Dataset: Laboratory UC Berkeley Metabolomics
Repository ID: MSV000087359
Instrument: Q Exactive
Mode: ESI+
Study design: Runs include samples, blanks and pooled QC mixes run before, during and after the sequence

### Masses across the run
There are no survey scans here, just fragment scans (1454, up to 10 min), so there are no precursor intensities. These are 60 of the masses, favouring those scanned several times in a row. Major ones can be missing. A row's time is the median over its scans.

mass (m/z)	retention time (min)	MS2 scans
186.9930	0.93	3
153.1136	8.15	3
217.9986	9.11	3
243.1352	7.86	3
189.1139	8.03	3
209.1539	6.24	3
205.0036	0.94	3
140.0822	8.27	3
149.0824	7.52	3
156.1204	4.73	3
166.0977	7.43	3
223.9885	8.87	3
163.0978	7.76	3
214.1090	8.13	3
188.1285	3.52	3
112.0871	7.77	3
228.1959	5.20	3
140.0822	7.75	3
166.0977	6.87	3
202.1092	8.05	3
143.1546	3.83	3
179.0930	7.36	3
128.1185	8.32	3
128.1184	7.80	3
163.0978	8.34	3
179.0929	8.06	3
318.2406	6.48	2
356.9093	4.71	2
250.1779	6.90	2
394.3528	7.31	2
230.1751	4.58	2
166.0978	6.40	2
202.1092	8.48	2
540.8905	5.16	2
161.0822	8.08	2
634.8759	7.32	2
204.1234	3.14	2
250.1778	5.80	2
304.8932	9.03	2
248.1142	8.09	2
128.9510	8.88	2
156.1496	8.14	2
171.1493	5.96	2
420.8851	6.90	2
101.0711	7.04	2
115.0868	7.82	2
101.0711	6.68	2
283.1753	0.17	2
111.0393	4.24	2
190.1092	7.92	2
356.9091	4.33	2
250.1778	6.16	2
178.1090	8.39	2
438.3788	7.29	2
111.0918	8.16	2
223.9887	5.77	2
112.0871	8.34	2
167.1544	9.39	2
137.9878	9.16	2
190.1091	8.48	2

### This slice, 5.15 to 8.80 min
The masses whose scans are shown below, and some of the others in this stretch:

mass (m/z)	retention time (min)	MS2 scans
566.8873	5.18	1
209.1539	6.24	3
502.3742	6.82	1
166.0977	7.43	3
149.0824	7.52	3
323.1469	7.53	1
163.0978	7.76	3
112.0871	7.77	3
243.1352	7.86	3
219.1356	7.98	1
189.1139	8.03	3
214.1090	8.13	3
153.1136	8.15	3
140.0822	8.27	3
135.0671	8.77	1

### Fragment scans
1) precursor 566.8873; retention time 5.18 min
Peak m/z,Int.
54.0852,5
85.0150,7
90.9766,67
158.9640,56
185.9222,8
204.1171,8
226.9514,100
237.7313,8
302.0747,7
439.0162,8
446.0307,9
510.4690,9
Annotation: Likely salt cluster ion.

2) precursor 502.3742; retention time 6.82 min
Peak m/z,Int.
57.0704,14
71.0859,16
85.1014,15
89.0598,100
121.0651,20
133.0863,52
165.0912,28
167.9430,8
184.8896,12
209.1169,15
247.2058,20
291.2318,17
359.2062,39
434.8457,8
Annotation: [M+NH4]+ of C27H48O7; a weak lead is CCCCCCCCCc1ccc(OCCOCCOCCOCCOCCOCCO)cc1 or something close to it. Class: Phenol ethers.
Peaks: 57.0704: C4H9+ | 71.0859: C5H11+ | 85.1014: C6H13+ | 121.0651: C8H9O+ | 165.0912: C10H13O2+ | 209.1169: C12H17O3+ | 247.2058: C17H27O+ | 359.2062: C18H31O7+ (C9H21N lost)
Possible structures for C27H48O7 [M+NH4]+ (probability): 41% CCCCCCCCCc1ccc(OCCOCCOCCOCCOCCOCCO)cc1 | 15% CCCCCCC(C)(C)c1ccc(OCCOCCOCCOCCOCCOCCO)cc1 | 5% CCCCCCCCCc1ccccc1OCCOCCOCCOCCOCCOCCO | 39% not listed

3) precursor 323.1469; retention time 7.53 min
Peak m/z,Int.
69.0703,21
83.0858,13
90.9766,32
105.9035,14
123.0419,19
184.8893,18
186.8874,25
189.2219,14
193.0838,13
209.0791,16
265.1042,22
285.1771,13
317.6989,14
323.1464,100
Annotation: Ion formula probably C15H24NaO6+. The call may need more than this one scan.

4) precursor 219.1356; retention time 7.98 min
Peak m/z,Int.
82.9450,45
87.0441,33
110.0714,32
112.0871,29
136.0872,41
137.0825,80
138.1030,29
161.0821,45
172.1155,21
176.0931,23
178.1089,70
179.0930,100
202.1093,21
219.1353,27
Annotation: Ion formula C10H15N6+; adduct and structure open. This scan alone may not settle the call.
Peaks: 110.0714: C5H8N3+ (C5H7N3 lost) | 112.0871: C5H10N3+ (C5H5N3 lost) | 136.0872: C7H10N3+ (C3H5N3 lost) | 137.0825: C6H9N4+ (C4H6N2 lost) | 138.1030: C7H12N3+ (C3H3N3 lost) | 161.0821: C8H9N4+ (C2H6N2 lost) | 176.0931: C8H10N5+ (C2H5N lost) | 178.1089: C8H12N5+ (C2H3N lost) | 202.1093: C10H12N5+ (NH3 lost) | 219.1353: precursor

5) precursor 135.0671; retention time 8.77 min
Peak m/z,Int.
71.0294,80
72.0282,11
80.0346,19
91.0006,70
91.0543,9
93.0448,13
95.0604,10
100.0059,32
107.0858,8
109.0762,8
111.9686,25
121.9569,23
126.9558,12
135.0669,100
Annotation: Ion formula probably C6H7N4+. The call may need more than this one scan. Much of the strong signal is not assigned to this ion.

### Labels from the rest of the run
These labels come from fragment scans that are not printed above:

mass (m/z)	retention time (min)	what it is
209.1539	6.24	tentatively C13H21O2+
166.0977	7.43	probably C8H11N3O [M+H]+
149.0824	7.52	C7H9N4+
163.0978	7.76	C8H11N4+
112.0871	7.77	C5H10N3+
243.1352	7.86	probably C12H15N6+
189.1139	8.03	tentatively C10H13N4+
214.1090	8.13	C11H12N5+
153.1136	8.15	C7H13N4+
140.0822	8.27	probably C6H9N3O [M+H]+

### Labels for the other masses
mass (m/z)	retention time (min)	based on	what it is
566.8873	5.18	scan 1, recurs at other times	probably a salt cluster ion (perhaps background, or a peak's tail)
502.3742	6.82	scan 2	tentatively CCCCCCCCCc1ccc(OCCOCCOCCOCCOCCOCCO)cc1 or an isomer, C27H48O7 [M+NH4]+, usually a lab contaminant
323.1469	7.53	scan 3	tentatively C15H24NaO6+
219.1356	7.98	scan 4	probably C10H15N6+
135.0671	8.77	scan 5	tentatively C6H7N4+ (the spectrum may be mixed)